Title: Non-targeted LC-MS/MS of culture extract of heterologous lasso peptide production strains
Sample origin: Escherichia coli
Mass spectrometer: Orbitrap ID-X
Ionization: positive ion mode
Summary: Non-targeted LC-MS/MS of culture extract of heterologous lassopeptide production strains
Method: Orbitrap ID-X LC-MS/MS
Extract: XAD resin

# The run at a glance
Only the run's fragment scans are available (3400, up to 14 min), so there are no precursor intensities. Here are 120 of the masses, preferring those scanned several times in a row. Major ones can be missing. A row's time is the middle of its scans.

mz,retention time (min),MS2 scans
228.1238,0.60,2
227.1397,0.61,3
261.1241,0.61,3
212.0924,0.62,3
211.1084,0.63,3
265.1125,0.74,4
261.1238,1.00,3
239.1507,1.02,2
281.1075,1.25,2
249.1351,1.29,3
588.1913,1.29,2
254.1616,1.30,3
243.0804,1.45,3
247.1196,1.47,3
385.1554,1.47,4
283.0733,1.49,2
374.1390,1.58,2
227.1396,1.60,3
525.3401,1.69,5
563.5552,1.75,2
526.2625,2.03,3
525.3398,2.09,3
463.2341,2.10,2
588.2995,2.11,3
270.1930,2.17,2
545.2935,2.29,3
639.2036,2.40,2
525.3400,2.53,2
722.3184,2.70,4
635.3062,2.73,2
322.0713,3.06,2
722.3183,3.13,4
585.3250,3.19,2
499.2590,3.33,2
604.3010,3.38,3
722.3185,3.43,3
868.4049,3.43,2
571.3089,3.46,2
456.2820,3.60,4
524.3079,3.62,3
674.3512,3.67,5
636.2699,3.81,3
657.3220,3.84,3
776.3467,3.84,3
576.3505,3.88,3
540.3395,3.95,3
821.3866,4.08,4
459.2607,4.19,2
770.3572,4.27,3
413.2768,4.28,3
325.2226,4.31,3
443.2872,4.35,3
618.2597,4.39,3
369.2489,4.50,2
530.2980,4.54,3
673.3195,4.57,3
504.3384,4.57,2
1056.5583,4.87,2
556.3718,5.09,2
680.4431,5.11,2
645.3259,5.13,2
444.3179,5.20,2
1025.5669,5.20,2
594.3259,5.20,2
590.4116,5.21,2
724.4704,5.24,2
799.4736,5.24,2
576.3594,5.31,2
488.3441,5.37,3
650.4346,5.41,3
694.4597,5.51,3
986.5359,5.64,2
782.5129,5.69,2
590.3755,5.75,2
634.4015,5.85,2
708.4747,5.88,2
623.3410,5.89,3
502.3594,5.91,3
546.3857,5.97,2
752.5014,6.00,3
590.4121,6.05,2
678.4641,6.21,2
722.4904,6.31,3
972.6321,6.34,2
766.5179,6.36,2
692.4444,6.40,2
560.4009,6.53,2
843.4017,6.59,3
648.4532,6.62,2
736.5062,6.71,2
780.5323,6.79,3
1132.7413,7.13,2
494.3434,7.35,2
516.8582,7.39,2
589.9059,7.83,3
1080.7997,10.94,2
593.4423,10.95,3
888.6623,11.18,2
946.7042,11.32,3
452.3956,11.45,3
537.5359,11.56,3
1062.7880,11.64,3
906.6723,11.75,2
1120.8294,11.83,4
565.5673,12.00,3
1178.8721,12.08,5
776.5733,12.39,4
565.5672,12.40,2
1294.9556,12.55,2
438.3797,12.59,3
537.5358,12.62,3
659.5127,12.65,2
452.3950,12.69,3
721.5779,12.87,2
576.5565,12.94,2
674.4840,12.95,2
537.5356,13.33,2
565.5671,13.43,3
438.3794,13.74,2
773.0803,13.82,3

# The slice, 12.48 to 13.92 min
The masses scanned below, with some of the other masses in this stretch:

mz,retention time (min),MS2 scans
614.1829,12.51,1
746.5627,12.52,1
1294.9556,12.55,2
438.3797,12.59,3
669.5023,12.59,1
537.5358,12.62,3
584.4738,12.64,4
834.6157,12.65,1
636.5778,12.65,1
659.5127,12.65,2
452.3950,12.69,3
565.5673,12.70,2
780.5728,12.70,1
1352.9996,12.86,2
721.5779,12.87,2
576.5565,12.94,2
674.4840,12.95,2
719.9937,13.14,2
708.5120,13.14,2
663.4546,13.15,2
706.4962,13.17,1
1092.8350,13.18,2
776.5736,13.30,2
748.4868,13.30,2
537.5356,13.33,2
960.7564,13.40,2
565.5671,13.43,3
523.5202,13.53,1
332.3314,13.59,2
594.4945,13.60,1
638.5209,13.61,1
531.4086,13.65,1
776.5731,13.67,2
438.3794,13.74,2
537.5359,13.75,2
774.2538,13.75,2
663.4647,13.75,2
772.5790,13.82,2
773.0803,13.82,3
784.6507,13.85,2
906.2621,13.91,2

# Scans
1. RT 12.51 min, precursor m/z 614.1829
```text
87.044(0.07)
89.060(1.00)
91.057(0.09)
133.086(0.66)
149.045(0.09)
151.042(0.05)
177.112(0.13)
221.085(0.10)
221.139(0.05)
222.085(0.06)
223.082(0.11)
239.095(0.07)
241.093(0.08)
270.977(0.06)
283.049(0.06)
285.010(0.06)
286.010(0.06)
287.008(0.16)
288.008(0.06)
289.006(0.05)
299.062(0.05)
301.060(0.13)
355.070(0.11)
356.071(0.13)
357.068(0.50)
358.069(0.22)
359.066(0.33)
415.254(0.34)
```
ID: By mass alone: 89.060 C4H9O2+, 87.044 C4H7O2+. Possible markers: 89.060 (polyethylene glycol unit). No confident formula. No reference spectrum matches.

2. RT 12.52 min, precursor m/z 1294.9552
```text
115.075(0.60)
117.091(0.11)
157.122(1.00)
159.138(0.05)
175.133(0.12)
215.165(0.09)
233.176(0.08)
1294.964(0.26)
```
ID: Ion formula probably C66H136NO22+. Another ion of the same compound would help confirm this. (p = 0.77).
Peak assignments: 115.075 C6H11O2+; 117.091 C6H13O2+; 157.122 C9H17O2+; 159.138 C9H19O2+; 175.133 C9H19O3+; 215.165 C12H23O3+; 233.176 C12H25O4+; 1294.964 C66H136NO22+ (precursor)

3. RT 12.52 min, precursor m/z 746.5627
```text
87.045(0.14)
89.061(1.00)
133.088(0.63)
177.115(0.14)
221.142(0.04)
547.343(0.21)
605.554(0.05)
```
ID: Ion formula probably C37H80NO13+. A better scan would help confirm this.

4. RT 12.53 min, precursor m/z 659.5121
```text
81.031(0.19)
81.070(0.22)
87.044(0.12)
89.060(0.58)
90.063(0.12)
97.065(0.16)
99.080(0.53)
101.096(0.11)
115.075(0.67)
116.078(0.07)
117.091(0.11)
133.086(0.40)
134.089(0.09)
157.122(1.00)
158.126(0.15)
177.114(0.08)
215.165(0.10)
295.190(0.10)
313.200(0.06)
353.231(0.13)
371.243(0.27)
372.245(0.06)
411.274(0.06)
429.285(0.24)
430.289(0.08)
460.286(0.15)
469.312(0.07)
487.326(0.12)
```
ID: By mass alone: 157.122 C9H17O2+, 117.091 C6H13O2+, 115.075 C6H11O2+, 101.096 C6H13O+, 99.080 C6H11O+, 89.060 C4H9O2+, 87.044 C4H7O2+, 81.070 C6H9+. Possible markers: 89.060 (polyethylene glycol unit). Candidate ion formulas, none certain: C37H71O9+ 0.44. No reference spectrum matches.

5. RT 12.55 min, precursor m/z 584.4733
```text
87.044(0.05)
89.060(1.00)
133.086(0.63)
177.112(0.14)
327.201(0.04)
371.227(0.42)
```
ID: [M+NH4]+ of C30H62O9; a weak lead is CCCCCCCCCCCCCCOCCOCCOCCOCCOCCOCCOCCOCCO or something close to it. (p = 0.60).
Peak assignments: 87.044 C4H7O2+; 89.060 C4H9O2+; 177.112 C8H17O4+; 327.201 C14H31O8+; 371.227 C16H35O9+

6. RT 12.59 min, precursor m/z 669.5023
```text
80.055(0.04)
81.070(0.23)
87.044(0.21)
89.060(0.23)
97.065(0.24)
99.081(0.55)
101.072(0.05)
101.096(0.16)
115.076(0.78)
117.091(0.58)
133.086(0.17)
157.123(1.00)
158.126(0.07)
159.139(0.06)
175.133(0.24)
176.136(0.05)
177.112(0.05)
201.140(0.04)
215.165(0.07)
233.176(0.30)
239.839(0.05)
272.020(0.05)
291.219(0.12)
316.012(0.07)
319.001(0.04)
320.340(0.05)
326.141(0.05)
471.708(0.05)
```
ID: By mass alone: 159.139 C9H19O2+, 157.123 C9H17O2+, 117.091 C6H13O2+, 115.076 C6H11O2+, 101.096 C6H13O+, 99.081 C6H11O+, 97.065 C6H9O+, 89.060 C4H9O2+, 87.044 C4H7O2+, 81.070 C6H9+. Possible markers: 89.060 (polyethylene glycol unit). No confident formula. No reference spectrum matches.

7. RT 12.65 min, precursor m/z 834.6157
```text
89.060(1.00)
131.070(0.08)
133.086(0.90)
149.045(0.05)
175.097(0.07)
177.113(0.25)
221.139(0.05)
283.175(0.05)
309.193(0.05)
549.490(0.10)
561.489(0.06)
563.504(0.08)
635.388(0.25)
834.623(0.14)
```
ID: Ion formula probably C41H88NO15+. A better scan would help confirm this. (p = 0.70).
Candidates for C41H84O15 [M+NH4]+, with the chance of each: CCCCCCCCCCCCCOCCOCCOCCOCCOCCOCCOCCOCCOCCOCCOCCOCCOCCOCCO 0.29; not listed 0.71
Peak assignments: 89.060 C4H9O2+; 131.070 C6H11O3+; 149.045 C5H9O5+; 175.097 C8H15O4+; 177.113 C8H17O4+; 221.139 C10H21O5+; 283.175 C12H27O7+; 834.623 C41H88NO15+ (precursor)

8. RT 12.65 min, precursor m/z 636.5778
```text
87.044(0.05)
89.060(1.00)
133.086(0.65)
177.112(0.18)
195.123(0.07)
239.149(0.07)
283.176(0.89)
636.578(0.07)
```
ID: Ion formula probably C36H78NO7+. (p = 0.68).
Candidates for C36H74O7 [M+NH4]+, with the chance of each: CCCCCCCCCCCCOCCOCCOCCOCCOCCOCCOCCCCCCCCCCCC 0.09; CCCCCCCCCCCCCCCCCCCCCCCCOCCOCCOCCOCCOCCOCCO (in silico) 0.08; not listed 0.83
Peak assignments: 87.044 C4H7O2+; 195.123 C8H19O5+; 239.149 C10H23O6+; 283.176 C12H27O7+; 636.578 C36H78NO7+ (precursor)

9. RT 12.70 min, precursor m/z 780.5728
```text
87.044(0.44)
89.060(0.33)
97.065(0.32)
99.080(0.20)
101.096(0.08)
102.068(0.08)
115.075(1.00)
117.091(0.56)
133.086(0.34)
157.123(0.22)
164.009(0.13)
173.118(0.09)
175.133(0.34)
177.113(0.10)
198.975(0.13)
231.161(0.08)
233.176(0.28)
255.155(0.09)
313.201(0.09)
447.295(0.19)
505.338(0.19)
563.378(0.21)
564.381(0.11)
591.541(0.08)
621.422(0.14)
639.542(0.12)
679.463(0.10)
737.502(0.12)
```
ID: By mass alone: 173.118 C9H17O3+, 157.123 C9H17O2+, 117.091 C6H13O2+, 115.075 C6H11O2+, 99.080 C6H11O+, 97.065 C6H9O+, 89.060 C4H9O2+, 87.044 C4H7O2+. Possible markers: 89.060 (polyethylene glycol unit). No confident formula. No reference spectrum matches.

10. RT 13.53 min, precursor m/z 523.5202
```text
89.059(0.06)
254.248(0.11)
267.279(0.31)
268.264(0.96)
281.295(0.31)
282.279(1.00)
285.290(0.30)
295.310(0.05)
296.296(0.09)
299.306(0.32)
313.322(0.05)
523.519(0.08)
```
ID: Likely formula C33H66N2O2 ([M+H]+, ion C33H67N2O2+). (p = 0.97).
Candidates for C33H66N2O2 [M+H]+, with the chance of each: N-[(hexadecanoylamino)methyl]hexadecanamide, CCCCCCCCCCCCCCCC(=O)NCNC(=O)CCCCCCCCCCCCCCC 0.11; CCCCCCCCCCCCCCCC(=O)NCCNC(=O)CCCCCCCCCCCCCC (in silico) 0.07; N-[3-(pentadecanoylamino)propyl]pentadecanamide, CCCCCCCCCCCCCCC(=O)NCCCNC(=O)CCCCCCCCCCCCCC 0.04; not listed 0.78
Peak assignments: 254.248 C16H32NO+; 267.279 C17H35N2+; 268.264 C17H34NO+; 281.295 C18H37N2+; 282.279 C18H36NO+; 285.290 C17H37N2O+; 295.310 C19H39N2+; 296.296 C19H38NO+; 299.306 C18H39N2O+; 313.322 C19H41N2O+; 523.519 C33H67N2O2+ (precursor)

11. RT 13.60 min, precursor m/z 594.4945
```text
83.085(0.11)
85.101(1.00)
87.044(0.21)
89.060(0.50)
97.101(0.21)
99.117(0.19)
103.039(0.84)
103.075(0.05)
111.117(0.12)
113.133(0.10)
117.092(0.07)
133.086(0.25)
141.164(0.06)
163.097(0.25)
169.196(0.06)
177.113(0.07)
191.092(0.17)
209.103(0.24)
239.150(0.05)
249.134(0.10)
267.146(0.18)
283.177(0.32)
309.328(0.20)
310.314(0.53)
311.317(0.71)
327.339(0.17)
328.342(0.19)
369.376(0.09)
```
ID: By mass alone: 169.196 C12H25+, 141.164 C10H21+, 113.133 C8H17+, 111.117 C8H15+, 103.039 C4H7O3+, 99.117 C7H15+, 97.101 C7H13+, 89.060 C4H9O2+, 87.044 C4H7O2+, 85.101 C6H13+, 83.085 C6H11+. Possible markers: 89.060 (polyethylene glycol unit). No confident formula. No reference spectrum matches.

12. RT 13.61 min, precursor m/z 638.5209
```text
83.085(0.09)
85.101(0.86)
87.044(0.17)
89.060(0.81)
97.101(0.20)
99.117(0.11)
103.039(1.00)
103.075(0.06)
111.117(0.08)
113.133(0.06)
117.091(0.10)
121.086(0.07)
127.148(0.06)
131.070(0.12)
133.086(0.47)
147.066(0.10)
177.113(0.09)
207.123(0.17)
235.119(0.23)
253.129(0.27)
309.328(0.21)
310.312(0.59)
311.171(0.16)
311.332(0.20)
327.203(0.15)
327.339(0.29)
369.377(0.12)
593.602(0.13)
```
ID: Ion formula probably C34H72NO9+. (p = 0.74).
Peak assignments: 83.085 C6H11+; 85.101 C6H13+; 87.044 C4H7O2+; 97.101 C7H13+; 99.117 C7H15+; 103.039 C4H7O3+; 103.075 C5H11O2+; 111.117 C8H15+; 113.133 C8H17+; 117.091 C6H13O2+; 121.086 C5H13O3+; 127.148 C9H19+; 131.070 C6H11O3+; 147.066 C6H11O4+; 207.123 C9H19O5+; 235.119 C10H19O6+; 253.129 C10H21O7+; 310.312 C20H40NO+; 311.171 C13H27O8+; 311.332 C21H43O+; 327.203 C14H31O8+

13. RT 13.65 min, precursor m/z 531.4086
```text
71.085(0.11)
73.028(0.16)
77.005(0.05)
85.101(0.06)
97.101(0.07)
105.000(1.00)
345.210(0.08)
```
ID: Level 3: C30H58O5S | [M+H]+ | CCCCCCCCCCCCOC(=O)CCSCCC(=O)OCCCCCCC(O)CCCCC or isomer Branching and double-bond position are not determined by this spectrum.
Peak assignments: 71.085 C5H11+; 73.028 C3H5O2+; 77.005 C2H5OS+; 85.101 C6H13+; 97.101 C7H13+; 105.000 C3H5O2S+; 345.210 C18H33O4S+

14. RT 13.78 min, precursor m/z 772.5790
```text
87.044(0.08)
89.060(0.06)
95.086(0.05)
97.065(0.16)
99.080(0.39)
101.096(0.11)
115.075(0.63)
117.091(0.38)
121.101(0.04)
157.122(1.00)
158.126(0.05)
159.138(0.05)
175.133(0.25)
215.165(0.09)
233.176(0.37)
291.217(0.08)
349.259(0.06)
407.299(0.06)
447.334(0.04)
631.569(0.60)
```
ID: Ion formula probably C39H82NO13+. (p = 0.53).
Candidates for C39H78O13 [M+NH4]+, with the chance of each: C=CCOCC(C)OCC(C)OCC(C)OCC(C)OCC(C)OCC(C)OCC(C)OCC(C)OCC(C)OCC(C)OCC(C)OCC(C)O (in silico) 0.09; C=CCOC(C)COC(C)COC(C)COC(C)COC(C)COC(C)COC(C)COC(C)COC(C)COC(C)COC(C)COC(C)CO (in silico) 0.04; not listed 0.87
Peak assignments: 87.044 C4H7O2+; 89.060 C4H9O2+; 95.086 C7H11+; 97.065 C6H9O+; 99.080 C6H11O+; 101.096 C6H13O+; 115.075 C6H11O2+; 117.091 C6H13O2+; 121.101 C9H13+; 157.122 C9H17O2+; 159.138 C9H19O2+; 175.133 C9H19O3+; 215.165 C12H23O3+; 233.176 C12H25O4+; 291.217 C15H31O5+; 349.259 C18H37O6+; 407.299 C21H43O7+

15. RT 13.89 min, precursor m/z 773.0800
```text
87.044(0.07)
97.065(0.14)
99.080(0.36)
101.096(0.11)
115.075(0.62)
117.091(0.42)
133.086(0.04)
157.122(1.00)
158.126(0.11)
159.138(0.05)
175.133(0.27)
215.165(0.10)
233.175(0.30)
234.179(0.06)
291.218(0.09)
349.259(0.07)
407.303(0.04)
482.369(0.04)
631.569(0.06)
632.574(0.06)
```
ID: By mass alone: 159.138 C9H19O2+, 157.122 C9H17O2+, 117.091 C6H13O2+, 115.075 C6H11O2+, 101.096 C6H13O+, 97.065 C6H9O+, 87.044 C4H7O2+. No confident formula. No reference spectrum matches.

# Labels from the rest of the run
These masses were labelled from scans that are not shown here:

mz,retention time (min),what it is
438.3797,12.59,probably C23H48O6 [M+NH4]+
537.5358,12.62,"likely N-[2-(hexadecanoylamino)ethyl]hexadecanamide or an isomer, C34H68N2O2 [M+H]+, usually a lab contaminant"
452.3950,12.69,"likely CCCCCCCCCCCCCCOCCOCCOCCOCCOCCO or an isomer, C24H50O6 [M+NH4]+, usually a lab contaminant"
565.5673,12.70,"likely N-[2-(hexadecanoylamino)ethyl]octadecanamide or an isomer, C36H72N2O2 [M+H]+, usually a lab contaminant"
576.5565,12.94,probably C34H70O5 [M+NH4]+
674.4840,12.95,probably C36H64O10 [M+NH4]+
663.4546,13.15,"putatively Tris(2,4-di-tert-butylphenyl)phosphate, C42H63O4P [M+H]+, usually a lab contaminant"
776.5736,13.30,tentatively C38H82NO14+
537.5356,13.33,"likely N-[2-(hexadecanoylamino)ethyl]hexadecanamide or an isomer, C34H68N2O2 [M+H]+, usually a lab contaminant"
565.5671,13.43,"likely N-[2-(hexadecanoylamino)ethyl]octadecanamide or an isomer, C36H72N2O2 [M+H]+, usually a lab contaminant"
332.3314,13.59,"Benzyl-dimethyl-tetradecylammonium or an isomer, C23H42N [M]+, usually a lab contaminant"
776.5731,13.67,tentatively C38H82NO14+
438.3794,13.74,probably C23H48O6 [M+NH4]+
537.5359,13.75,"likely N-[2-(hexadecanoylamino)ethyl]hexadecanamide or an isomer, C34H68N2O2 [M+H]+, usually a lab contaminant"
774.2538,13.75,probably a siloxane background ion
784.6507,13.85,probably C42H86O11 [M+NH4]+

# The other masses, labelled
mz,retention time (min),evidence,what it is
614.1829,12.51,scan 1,not assigned
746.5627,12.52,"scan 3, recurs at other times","tentatively C37H80NO13+ (perhaps background, or a peak's tail)"
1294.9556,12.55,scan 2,tentatively C66H136NO22+
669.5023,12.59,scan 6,not assigned
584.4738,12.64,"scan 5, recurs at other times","tentatively CCCCCCCCCCCCCCOCCOCCOCCOCCOCCOCCOCCOCCO or an isomer, C30H62O9 [M+NH4]+, usually a lab contaminant (perhaps background, or a peak's tail)"
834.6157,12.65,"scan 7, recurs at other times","tentatively C41H88NO15+ (perhaps background, or a peak's tail)"
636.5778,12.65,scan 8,tentatively C36H78NO7+
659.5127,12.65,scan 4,not assigned
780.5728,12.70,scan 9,not assigned
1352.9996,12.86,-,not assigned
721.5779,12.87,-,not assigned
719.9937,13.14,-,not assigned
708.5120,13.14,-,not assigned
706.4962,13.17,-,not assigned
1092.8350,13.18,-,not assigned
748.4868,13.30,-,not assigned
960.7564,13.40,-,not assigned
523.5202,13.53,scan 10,probably C33H66N2O2 [M+H]+
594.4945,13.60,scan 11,not assigned
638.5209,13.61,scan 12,tentatively C34H72NO9+
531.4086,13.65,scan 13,"tentatively CCCCCCCCCCCCOC(=O)CCSCCC(=O)OCCCCCCC(O)CCCCC or an isomer, C30H58O5S [M+H]+, usually a lab contaminant"
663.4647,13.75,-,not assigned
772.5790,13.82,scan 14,tentatively C39H82NO13+
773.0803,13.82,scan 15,not assigned
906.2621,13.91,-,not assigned